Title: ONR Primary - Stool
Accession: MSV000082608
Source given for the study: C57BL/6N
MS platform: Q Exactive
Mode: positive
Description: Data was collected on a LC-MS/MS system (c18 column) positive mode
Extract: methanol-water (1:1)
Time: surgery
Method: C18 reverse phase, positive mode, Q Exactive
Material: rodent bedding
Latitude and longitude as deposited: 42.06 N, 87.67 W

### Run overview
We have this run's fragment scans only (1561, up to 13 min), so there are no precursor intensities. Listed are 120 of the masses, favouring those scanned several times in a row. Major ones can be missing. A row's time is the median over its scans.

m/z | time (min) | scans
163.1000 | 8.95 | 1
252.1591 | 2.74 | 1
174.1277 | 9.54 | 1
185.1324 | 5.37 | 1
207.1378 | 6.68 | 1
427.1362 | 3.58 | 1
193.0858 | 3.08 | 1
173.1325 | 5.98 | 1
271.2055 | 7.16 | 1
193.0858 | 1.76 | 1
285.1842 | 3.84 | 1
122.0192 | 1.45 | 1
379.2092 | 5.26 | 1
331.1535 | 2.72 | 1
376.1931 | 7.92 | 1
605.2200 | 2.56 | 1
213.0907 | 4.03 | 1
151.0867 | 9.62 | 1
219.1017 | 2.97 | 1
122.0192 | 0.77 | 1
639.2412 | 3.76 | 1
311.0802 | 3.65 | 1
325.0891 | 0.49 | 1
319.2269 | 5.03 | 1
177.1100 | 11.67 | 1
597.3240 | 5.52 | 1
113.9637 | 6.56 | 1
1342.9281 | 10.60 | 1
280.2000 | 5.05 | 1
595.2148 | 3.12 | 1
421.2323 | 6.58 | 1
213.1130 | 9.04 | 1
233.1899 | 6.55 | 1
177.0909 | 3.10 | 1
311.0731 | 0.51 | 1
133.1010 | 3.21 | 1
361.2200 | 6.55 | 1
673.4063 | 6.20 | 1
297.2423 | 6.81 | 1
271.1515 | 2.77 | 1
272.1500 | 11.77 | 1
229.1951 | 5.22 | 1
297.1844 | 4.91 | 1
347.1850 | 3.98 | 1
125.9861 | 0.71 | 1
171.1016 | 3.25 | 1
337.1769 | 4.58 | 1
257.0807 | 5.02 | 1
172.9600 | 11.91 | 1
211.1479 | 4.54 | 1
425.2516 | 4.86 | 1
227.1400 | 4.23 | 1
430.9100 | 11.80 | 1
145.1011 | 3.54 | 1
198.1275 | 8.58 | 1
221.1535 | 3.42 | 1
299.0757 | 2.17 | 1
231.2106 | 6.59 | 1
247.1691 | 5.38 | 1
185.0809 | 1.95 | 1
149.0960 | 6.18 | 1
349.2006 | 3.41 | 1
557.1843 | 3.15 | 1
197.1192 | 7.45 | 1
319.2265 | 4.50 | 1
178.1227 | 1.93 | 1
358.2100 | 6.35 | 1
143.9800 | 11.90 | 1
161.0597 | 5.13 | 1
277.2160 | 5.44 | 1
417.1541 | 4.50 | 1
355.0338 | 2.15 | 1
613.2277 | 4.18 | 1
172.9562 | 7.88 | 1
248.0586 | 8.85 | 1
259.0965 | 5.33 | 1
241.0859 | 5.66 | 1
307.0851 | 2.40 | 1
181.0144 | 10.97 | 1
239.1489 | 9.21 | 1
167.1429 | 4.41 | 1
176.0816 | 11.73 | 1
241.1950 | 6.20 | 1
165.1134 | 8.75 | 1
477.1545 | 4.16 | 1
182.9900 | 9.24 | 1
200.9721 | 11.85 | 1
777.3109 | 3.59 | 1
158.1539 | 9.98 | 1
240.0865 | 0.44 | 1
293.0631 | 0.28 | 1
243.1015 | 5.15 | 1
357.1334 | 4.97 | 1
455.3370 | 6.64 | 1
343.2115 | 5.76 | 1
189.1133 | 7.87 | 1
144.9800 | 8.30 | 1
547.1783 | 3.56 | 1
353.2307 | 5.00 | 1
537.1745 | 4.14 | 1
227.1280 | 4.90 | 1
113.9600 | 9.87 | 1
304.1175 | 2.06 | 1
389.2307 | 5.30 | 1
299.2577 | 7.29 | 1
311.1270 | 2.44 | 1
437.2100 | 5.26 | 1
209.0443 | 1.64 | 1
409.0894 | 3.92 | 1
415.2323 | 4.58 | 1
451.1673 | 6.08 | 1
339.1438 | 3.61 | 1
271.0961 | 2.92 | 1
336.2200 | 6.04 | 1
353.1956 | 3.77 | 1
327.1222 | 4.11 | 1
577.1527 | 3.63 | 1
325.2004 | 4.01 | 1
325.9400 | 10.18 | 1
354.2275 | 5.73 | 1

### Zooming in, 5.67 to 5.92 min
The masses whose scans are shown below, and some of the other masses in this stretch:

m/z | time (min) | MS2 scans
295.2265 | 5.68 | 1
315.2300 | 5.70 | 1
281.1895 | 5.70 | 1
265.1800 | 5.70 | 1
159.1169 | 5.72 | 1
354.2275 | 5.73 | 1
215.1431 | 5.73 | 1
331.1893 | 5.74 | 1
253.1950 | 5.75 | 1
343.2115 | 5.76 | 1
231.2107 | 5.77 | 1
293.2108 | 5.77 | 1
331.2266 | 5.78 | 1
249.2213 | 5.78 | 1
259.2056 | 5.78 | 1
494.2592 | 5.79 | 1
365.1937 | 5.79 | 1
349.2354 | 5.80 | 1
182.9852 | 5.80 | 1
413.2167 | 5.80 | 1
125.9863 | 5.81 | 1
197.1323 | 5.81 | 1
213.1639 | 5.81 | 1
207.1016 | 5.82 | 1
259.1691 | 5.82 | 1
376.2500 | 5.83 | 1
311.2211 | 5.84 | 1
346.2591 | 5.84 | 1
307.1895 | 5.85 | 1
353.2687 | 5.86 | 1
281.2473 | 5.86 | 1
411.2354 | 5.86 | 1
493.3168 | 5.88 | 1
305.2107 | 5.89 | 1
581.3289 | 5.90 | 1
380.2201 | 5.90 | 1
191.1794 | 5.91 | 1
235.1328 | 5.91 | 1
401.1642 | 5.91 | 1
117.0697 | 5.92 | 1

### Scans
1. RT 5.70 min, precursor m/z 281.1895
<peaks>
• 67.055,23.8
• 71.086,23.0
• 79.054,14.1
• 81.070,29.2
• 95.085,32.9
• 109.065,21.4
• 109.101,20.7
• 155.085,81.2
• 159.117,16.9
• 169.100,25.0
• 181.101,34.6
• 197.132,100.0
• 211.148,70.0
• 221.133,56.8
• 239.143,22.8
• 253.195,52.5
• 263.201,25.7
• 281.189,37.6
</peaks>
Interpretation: Composition C20H25O+; not identified further. Confidence 1.00. Likely class: Prenol lipids.
Assigned peaks:
- 281.189 C20H25O+ (precursor)
- 253.195 C19H25+
- 239.143 C17H19O+
- 221.133 C17H17+
- 211.148 C16H19+
- 197.132 C15H17+
- 181.101 C14H13+
- 169.100 C13H13+
- 159.117 C12H15+
- 155.085 C12H11+
- 109.101 C8H13+
- 109.065 C7H9O+
- 95.085 C7H11+
- 81.070 C6H9+
- 79.054 C6H7+
- 71.086 C5H11+
- 67.055 C5H7+

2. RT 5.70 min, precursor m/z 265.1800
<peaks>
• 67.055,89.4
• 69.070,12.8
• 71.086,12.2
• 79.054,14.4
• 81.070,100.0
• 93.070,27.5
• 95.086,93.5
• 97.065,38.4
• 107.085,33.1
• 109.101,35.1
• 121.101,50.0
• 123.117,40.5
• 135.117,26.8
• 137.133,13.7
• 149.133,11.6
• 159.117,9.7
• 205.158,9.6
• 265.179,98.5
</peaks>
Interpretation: Composition C16H25O3+; not identified further. Confidence 1.00.
Assigned peaks:
- 265.179 C16H25O3+ (precursor)
- 205.158 C14H21O+
- 159.117 C12H15+
- 149.133 C11H17+
- 137.133 C10H17+
- 135.117 C10H15+
- 123.117 C9H15+
- 121.101 C9H13+
- 109.101 C8H13+
- 107.085 C8H11+
- 97.065 C6H9O+
- 95.086 C7H11+
- 93.070 C7H9+
- 81.070 C6H9+
- 79.054 C6H7+
- 71.086 C5H11+
- 69.070 C5H9+
- 67.055 C5H7+

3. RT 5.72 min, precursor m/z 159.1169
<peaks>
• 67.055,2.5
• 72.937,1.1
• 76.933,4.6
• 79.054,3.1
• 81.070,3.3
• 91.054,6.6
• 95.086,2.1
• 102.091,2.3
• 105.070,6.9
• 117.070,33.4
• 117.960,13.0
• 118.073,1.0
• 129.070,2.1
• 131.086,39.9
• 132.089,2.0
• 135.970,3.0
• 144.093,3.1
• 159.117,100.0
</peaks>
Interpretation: Composition C12H15+; not identified further. Confidence 1.00.
Assigned peaks:
- 159.117 C12H15+ (precursor)
- 131.086 C10H11+
- 129.070 C10H9+
- 117.070 C9H9+
- 105.070 C8H9+
- 95.086 C7H11+
- 91.054 C7H7+
- 81.070 C6H9+
- 79.054 C6H7+
- 67.055 C5H7+

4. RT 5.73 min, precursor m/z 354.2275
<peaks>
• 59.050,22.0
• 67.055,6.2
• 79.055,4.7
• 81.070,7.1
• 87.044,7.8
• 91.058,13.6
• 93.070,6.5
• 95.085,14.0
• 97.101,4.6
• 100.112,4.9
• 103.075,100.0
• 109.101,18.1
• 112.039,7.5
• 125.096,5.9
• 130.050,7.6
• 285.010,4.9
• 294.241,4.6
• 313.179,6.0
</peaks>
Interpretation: Best ion formula, uncertain: C19H32NO5+. Confidence 0.68.
Assigned peaks:
- 130.050 C5H8NO3+
- 125.096 C8H13O+
- 112.039 C5H6NO2+
- 109.101 C8H13+
- 103.075 C5H11O2+
- 100.112 C6H14N+
- 97.101 C7H13+
- 95.085 C7H11+
- 93.070 C7H9+
- 87.044 C4H7O2+
- 81.070 C6H9+
- 79.055 C6H7+
- 67.055 C5H7+
- 59.050 C3H7O+

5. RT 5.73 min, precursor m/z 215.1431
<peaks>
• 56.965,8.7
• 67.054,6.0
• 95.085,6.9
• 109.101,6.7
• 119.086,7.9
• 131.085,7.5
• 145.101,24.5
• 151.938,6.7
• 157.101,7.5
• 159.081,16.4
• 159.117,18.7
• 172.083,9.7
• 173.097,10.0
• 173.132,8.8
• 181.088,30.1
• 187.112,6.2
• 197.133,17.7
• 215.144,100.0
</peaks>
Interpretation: Composition C15H19O+; not identified further. Confidence 1.00.
Assigned peaks:
- 215.144 C15H19O+ (precursor)
- 197.133 C15H17+
- 187.112 C13H15O+
- 173.132 C13H17+
- 173.097 C12H13O+
- 159.117 C12H15+
- 159.081 C11H11O+
- 157.101 C12H13+
- 145.101 C11H13+
- 131.085 C10H11+
- 119.086 C9H11+
- 109.101 C8H13+
- 95.085 C7H11+
- 67.054 C5H7+
Chance of each structure for C15H20O2 [M+H-H2O]+:
- C=C1C(=O)OC2CC3(C)CCCC(=C)C3CC12: 0.17
- not listed: 0.83

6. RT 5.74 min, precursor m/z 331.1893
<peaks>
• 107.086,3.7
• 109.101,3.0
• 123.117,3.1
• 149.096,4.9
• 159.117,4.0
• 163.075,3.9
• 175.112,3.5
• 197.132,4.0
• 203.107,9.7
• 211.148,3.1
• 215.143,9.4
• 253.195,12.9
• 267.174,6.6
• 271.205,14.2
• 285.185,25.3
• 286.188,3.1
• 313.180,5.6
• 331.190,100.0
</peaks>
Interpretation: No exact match. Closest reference: 7-hydroxy-1,4a-dimethyl-9-oxo-7-propan-2-yl-2,3,4,4b,5,6,10,10a-octahydrophenanthrene-1-carboxylic acid, CC(C)C1(O)C=C2C(=O)CC3C(C)(C(=O)O)CCCC3(C)C2CC1 ([M+H-H2O]+ 317.2111), shifted by +13.9793 (+O -H2). Ion formula C20H27O4+. Treat the relationship as a lead only.
Assigned peaks:
- 331.190 C20H27O4+ (precursor)
- 313.180 C20H25O3+
- 285.185 C19H25O2+
- 267.174 C19H23O+
- 253.195 C19H25+
- 215.143 C15H19O+
- 211.148 C16H19+
- 203.107 C13H15O2+
- 197.132 C15H17+
- 175.112 C12H15O+
- 163.075 C10H11O2+
- 159.117 C12H15+
- 149.096 C10H13O+
- 123.117 C9H15+
- 109.101 C8H13+
- 107.086 C8H11+

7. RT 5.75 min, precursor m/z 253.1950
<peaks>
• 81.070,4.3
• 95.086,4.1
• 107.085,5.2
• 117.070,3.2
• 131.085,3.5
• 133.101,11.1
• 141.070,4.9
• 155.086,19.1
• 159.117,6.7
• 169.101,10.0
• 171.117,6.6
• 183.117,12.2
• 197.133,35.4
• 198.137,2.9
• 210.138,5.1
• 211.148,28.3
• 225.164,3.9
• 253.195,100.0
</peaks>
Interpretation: Composition C19H25+; not identified further. Confidence 1.00.
Assigned peaks:
- 253.195 C19H25+ (precursor)
- 225.164 C17H21+
- 211.148 C16H19+
- 197.133 C15H17+
- 183.117 C14H15+
- 171.117 C13H15+
- 169.101 C13H13+
- 159.117 C12H15+
- 155.086 C12H11+
- 141.070 C11H9+
- 133.101 C10H13+
- 131.085 C10H11+
- 117.070 C9H9+
- 107.085 C8H11+
- 95.086 C7H11+
- 81.070 C6H9+

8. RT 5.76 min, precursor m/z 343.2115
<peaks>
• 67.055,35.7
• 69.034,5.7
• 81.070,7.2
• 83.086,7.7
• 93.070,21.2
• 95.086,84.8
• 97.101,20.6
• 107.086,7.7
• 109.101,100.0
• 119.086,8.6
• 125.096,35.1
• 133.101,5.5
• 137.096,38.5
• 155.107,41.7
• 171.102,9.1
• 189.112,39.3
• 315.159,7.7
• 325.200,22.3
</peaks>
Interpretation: Composition C18H31O6+; not identified further. Confidence 0.96.
Assigned peaks:
- 325.200 C18H29O5+
- 189.112 C9H17O4+
- 171.102 C9H15O3+
- 155.107 C9H15O2+
- 137.096 C9H13O+
- 133.101 C10H13+
- 125.096 C8H13O+
- 119.086 C9H11+
- 109.101 C8H13+
- 107.086 C8H11+
- 97.101 C7H13+
- 95.086 C7H11+
- 93.070 C7H9+
- 83.086 C6H11+
- 81.070 C6H9+
- 69.034 C4H5O+
- 67.055 C5H7+

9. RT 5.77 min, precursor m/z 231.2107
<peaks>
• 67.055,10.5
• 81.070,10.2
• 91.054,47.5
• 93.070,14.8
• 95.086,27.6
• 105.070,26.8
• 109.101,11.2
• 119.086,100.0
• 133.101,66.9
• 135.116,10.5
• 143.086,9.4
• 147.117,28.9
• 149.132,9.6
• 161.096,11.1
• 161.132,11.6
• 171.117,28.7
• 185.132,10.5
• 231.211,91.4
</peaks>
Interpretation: Composition C17H27+; not identified further. Confidence 1.00.
Assigned peaks:
- 231.211 C17H27+ (precursor)
- 161.132 C12H17+
- 149.132 C11H17+
- 147.117 C11H15+
- 135.116 C10H15+
- 133.101 C10H13+
- 119.086 C9H11+
- 109.101 C8H13+
- 105.070 C8H9+
- 95.086 C7H11+
- 93.070 C7H9+
- 91.054 C7H7+
- 81.070 C6H9+
- 67.055 C5H7+
Chance of each structure:
- CC=CC=CC#CCC=CCCCCCCC as [M+H]+ (in silico): 0.06
- 2,6-ditert-butyl-4-propan-2-ylphenol, CC(C)c1cc(C(C)(C)C)c(O)c(C(C)(C)C)c1 as [M+H-H2O]+: 0.04
- not listed: 0.90

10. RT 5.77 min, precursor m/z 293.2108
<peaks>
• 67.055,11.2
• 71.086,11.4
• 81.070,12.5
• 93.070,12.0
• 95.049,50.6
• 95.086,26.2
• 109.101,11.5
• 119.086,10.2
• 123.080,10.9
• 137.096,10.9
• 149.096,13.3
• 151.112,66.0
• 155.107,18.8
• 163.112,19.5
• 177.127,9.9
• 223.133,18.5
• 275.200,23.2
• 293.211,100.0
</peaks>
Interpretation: Composition C18H29O3+; not identified further. Confidence 1.00.
Assigned peaks:
- 293.211 C18H29O3+ (precursor)
- 275.200 C18H27O2+
- 223.133 C13H19O3+
- 177.127 C12H17O+
- 163.112 C11H15O+
- 155.107 C9H15O2+
- 151.112 C10H15O+
- 149.096 C10H13O+
- 137.096 C9H13O+
- 123.080 C8H11O+
- 119.086 C9H11+
- 109.101 C8H13+
- 95.086 C7H11+
- 95.049 C6H7O+
- 93.070 C7H9+
- 81.070 C6H9+
- 71.086 C5H11+
- 67.055 C5H7+

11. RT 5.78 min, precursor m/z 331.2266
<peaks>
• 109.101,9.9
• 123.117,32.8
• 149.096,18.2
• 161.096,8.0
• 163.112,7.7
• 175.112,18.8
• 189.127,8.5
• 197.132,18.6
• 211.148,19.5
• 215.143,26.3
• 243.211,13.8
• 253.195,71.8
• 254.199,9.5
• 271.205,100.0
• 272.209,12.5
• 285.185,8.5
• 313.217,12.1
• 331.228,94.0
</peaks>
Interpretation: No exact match. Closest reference: 7-hydroxy-1,4a-dimethyl-9-oxo-7-propan-2-yl-2,3,4,4b,5,6,10,10a-octahydrophenanthrene-1-carboxylic acid, CC(C)C1(O)C=C2C(=O)CC3C(C)(C(=O)O)CCCC3(C)C2CC1 ([M+H-H2O]+ 317.2111), shifted by +14.0157 (+CH2). Ion formula C21H31O3+. Most simply one more CH2 (methylated form or homolog), position undetermined. The formula is firmer than the structure.
Assigned peaks:
- 331.228 C21H31O3+ (precursor)
- 313.217 C21H29O2+
- 285.185 C19H25O2+
- 271.205 C19H27O+
- 253.195 C19H25+
- 243.211 C18H27+
- 215.143 C15H19O+
- 211.148 C16H19+
- 197.132 C15H17+
- 189.127 C13H17O+
- 175.112 C12H15O+
- 163.112 C11H15O+
- 161.096 C11H13O+
- 149.096 C10H13O+
- 123.117 C9H15+
- 109.101 C8H13+

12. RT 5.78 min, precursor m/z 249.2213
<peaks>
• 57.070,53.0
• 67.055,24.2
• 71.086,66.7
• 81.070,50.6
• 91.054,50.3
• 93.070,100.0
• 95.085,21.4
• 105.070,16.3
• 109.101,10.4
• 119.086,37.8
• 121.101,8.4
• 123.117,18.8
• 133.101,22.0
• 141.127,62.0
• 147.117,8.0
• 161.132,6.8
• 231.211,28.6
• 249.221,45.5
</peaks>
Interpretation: Composition C17H29O+; not identified further. Confidence 0.99.
Assigned peaks:
- 249.221 C17H29O+ (precursor)
- 231.211 C17H27+
- 161.132 C12H17+
- 147.117 C11H15+
- 141.127 C9H17O+
- 133.101 C10H13+
- 123.117 C9H15+
- 121.101 C9H13+
- 119.086 C9H11+
- 109.101 C8H13+
- 105.070 C8H9+
- 95.085 C7H11+
- 93.070 C7H9+
- 91.054 C7H7+
- 81.070 C6H9+
- 71.086 C5H11+
- 67.055 C5H7+
- 57.070 C4H9+

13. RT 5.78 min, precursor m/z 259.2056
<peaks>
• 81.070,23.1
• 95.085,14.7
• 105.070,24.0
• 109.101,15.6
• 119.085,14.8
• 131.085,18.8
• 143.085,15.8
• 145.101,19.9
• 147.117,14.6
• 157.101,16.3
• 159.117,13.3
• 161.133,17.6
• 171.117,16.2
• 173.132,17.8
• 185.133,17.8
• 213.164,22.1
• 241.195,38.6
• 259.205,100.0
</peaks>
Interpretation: Composition C18H27O+; not identified further. Confidence 1.00. Likely class: Fatty Acyls.
Assigned peaks:
- 259.205 C18H27O+ (precursor)
- 241.195 C18H25+
- 213.164 C16H21+
- 185.133 C14H17+
- 173.132 C13H17+
- 171.117 C13H15+
- 161.133 C12H17+
- 159.117 C12H15+
- 157.101 C12H13+
- 147.117 C11H15+
- 145.101 C11H13+
- 143.085 C11H11+
- 131.085 C10H11+
- 119.085 C9H11+
- 109.101 C8H13+
- 105.070 C8H9+
- 95.085 C7H11+
- 81.070 C6H9+

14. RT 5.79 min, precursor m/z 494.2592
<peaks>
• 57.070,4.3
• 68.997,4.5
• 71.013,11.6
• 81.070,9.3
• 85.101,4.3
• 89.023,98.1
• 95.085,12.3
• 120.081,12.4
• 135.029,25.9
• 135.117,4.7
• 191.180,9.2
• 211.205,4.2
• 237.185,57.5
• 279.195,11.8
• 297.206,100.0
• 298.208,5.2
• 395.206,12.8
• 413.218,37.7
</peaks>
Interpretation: C22H40NO11+; most likely C22H36O11 as [M+NH4]+. No structure assigned. Confidence 0.97. Likely class: Carboxylic acids and derivatives.
Assigned peaks:
- 413.218 C21H33O8+
- 395.206 C21H31O7+
- 297.206 C17H29O4+
- 279.195 C17H27O3+
- 237.185 C15H25O2+
- 211.205 C14H27O+
- 191.180 C14H23+
- 135.117 C10H15+
- 135.029 C4H7O5+
- 95.085 C7H11+
- 89.023 C3H5O3+
- 85.101 C6H13+
- 81.070 C6H9+
- 71.013 C3H3O2+
- 68.997 C3HO2+
- 57.070 C4H9+

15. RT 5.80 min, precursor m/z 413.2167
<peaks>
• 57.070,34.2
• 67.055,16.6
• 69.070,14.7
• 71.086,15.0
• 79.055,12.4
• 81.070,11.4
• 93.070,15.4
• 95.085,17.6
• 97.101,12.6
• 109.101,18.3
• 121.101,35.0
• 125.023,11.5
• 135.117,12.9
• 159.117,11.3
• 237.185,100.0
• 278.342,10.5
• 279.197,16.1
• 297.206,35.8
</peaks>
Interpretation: C21H33O8+; most likely C21H32O8 as [M+H]+. No structure assigned. Confidence 0.70.
Assigned peaks:
- 297.206 C17H29O4+
- 237.185 C15H25O2+
- 159.117 C12H15+
- 135.117 C10H15+
- 125.023 C6H5O3+
- 121.101 C9H13+
- 109.101 C8H13+
- 97.101 C7H13+
- 95.085 C7H11+
- 93.070 C7H9+
- 81.070 C6H9+
- 79.055 C6H7+
- 71.086 C5H11+
- 69.070 C5H9+
- 67.055 C5H7+
- 57.070 C4H9+

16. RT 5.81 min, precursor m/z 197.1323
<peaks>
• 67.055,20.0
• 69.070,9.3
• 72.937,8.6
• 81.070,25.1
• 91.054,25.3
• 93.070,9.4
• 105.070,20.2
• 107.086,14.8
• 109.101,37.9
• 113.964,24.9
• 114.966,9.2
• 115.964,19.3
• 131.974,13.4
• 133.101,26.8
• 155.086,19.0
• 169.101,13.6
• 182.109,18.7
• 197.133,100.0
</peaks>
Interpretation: Composition C15H17+; not identified further. Confidence 0.99.
Assigned peaks:
- 197.133 C15H17+ (precursor)
- 182.109 C14H14+•
- 169.101 C13H13+
- 155.086 C12H11+
- 133.101 C10H13+
- 109.101 C8H13+
- 107.086 C8H11+
- 105.070 C8H9+
- 93.070 C7H9+
- 91.054 C7H7+
- 81.070 C6H9+
- 69.070 C5H9+
- 67.055 C5H7+

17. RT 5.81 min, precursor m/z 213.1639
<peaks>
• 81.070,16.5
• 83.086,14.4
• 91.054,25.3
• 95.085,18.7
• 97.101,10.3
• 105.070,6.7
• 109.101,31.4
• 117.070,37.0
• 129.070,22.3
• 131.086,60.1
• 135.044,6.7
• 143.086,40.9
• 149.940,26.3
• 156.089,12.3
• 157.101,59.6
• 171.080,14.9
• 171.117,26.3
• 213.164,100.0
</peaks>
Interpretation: Composition C16H21+; not identified further. Confidence 1.00.
Assigned peaks:
- 213.164 C16H21+ (precursor)
- 171.117 C13H15+
- 157.101 C12H13+
- 143.086 C11H11+
- 131.086 C10H11+
- 129.070 C10H9+
- 117.070 C9H9+
- 109.101 C8H13+
- 105.070 C8H9+
- 97.101 C7H13+
- 95.085 C7H11+
- 91.054 C7H7+
- 83.086 C6H11+
- 81.070 C6H9+

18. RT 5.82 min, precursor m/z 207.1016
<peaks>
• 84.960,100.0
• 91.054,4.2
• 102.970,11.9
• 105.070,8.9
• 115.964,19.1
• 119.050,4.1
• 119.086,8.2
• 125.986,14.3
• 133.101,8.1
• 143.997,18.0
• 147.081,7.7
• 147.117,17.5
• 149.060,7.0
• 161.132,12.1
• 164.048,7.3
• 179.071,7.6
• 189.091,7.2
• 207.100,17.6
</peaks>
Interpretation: Composition C12H15O3+; not identified further. Some main peaks are unassigned, so the spectrum may be mixed.

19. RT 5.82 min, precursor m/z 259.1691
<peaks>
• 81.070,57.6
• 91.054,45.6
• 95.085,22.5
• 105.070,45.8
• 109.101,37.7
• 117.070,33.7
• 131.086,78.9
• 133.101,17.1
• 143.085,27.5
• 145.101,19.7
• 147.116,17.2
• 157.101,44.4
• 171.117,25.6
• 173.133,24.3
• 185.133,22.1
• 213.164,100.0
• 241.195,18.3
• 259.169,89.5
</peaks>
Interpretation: Composition C17H23O2+; not identified further. Confidence 1.00.
Assigned peaks:
- 259.169 C17H23O2+ (precursor)
- 213.164 C16H21+
- 185.133 C14H17+
- 173.133 C13H17+
- 171.117 C13H15+
- 157.101 C12H13+
- 147.116 C11H15+
- 145.101 C11H13+
- 143.085 C11H11+
- 133.101 C10H13+
- 131.086 C10H11+
- 117.070 C9H9+
- 109.101 C8H13+
- 105.070 C8H9+
- 95.085 C7H11+
- 91.054 C7H7+
- 81.070 C6H9+

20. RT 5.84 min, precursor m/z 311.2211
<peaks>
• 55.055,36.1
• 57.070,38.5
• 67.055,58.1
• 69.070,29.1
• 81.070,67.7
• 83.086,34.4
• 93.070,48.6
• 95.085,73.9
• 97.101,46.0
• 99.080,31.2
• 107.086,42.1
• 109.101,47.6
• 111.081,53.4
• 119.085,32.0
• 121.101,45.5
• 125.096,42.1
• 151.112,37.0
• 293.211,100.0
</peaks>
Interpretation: Composition C18H31O4+; not identified further. Confidence 1.00.
Assigned peaks:
- 293.211 C18H29O3+
- 151.112 C10H15O+
- 125.096 C8H13O+
- 121.101 C9H13+
- 119.085 C9H11+
- 111.081 C7H11O+
- 109.101 C8H13+
- 107.086 C8H11+
- 99.080 C6H11O+
- 97.101 C7H13+
- 95.085 C7H11+
- 93.070 C7H9+
- 83.086 C6H11+
- 81.070 C6H9+
- 69.070 C5H9+
- 67.055 C5H7+
- 57.070 C4H9+
- 55.055 C4H7+

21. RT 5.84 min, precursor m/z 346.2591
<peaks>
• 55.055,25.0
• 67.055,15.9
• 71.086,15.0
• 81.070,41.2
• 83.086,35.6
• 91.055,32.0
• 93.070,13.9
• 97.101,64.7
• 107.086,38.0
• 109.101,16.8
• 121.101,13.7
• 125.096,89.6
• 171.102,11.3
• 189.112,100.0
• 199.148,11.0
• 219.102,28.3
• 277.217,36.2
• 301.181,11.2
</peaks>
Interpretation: Composition C18H36NO5+; not identified further. Confidence 0.91.
Assigned peaks:
- 199.148 C15H19+
- 189.112 C9H17O4+
- 171.102 C9H15O3+
- 125.096 C8H13O+
- 121.101 C9H13+
- 109.101 C8H13+
- 107.086 C8H11+
- 97.101 C7H13+
- 93.070 C7H9+
- 91.055 C7H7+
- 83.086 C6H11+
- 81.070 C6H9+
- 71.086 C5H11+
- 67.055 C5H7+
- 55.055 C4H7+

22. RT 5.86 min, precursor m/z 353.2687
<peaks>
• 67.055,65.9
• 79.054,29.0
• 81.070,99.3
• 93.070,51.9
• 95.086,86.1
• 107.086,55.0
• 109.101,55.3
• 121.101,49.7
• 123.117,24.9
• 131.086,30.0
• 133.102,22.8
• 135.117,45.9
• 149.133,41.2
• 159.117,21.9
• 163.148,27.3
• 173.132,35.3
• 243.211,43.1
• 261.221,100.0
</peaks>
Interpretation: [M+H]+ of MG 18:3, C21H36O4. Confidence 0.93.
Assigned peaks:
- 261.221 C18H29O+
- 243.211 C18H27+
- 173.132 C13H17+
- 163.148 C12H19+
- 159.117 C12H15+
- 149.133 C11H17+
- 135.117 C10H15+
- 133.102 C10H13+
- 131.086 C10H11+
- 123.117 C9H15+
- 121.101 C9H13+
- 109.101 C8H13+
- 107.086 C8H11+
- 95.086 C7H11+
- 93.070 C7H9+
- 81.070 C6H9+
- 79.054 C6H7+
- 67.055 C5H7+

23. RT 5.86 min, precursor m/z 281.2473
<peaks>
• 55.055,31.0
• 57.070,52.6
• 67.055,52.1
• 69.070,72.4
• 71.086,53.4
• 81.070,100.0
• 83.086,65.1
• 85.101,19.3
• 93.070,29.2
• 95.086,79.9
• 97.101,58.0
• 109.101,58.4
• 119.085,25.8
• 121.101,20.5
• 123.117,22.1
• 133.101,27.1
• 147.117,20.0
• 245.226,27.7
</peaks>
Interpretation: Composition C18H33O2+; not identified further. Confidence 1.00. Likely class: Fatty Acyls.
Assigned peaks:
- 245.226 C18H29+
- 147.117 C11H15+
- 133.101 C10H13+
- 123.117 C9H15+
- 121.101 C9H13+
- 119.085 C9H11+
- 109.101 C8H13+
- 97.101 C7H13+
- 95.086 C7H11+
- 93.070 C7H9+
- 85.101 C6H13+
- 83.086 C6H11+
- 81.070 C6H9+
- 71.086 C5H11+
- 69.070 C5H9+
- 67.055 C5H7+
- 57.070 C4H9+
- 55.055 C4H7+

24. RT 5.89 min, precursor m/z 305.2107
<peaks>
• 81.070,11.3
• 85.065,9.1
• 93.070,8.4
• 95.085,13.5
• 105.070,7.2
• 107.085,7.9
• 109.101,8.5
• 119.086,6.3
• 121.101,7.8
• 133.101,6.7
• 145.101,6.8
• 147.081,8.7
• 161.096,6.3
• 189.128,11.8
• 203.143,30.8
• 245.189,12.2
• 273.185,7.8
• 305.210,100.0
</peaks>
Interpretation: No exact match. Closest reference: FA 18:4;O ([M+H-H2O]+ 275.2006), shifted by +30.0106 (+CH2O). Ion formula C19H29O3+. Treat the relationship as a lead only.
Assigned peaks:
- 305.210 C19H29O3+ (precursor)
- 203.143 C14H19O+
- 189.128 C13H17O+
- 161.096 C11H13O+
- 147.081 C10H11O+
- 145.101 C11H13+
- 133.101 C10H13+
- 121.101 C9H13+
- 119.086 C9H11+
- 109.101 C8H13+
- 107.085 C8H11+
- 105.070 C8H9+
- 95.085 C7H11+
- 93.070 C7H9+
- 85.065 C5H9O+
- 81.070 C6H9+

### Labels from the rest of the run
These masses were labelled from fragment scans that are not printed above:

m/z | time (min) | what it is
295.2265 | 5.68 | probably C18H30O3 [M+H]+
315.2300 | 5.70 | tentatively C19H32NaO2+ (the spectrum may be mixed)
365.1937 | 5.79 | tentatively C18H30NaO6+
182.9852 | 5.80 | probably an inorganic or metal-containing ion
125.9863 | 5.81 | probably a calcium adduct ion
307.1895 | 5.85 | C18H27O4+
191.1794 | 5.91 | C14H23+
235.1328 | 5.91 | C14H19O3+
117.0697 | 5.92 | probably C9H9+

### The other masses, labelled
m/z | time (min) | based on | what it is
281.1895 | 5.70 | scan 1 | C20H25O+
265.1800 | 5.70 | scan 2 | C16H25O3+
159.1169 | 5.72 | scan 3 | C12H15+
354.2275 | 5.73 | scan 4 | tentatively C19H32NO5+
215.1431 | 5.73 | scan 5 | C15H19O+
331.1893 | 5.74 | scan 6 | C20H27O4+
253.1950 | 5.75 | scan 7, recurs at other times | C19H25+ (perhaps background, or a peak's tail)
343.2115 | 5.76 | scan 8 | C18H31O6+
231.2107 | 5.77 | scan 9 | C17H27+
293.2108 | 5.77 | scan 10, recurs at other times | C18H29O3+ (perhaps background, or a peak's tail)
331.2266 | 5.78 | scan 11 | C21H31O3+
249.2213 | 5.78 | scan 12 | C17H29O+
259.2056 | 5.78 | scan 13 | C18H27O+
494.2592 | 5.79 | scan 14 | probably C22H36O11 [M+NH4]+
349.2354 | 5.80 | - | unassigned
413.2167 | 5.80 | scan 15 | probably C21H32O8 [M+H]+
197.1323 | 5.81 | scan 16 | C15H17+
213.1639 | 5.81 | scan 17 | C16H21+
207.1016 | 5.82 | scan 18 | probably C12H15O3+ (the spectrum may be mixed)
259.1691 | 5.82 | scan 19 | C17H23O2+
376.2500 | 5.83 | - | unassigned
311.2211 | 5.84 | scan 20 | C18H31O4+
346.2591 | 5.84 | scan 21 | C18H36NO5+
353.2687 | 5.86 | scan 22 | MG 18:3, C21H36O4 [M+H]+
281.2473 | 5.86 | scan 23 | C18H33O2+
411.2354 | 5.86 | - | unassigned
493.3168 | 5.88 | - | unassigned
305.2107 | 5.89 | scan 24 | C19H29O3+
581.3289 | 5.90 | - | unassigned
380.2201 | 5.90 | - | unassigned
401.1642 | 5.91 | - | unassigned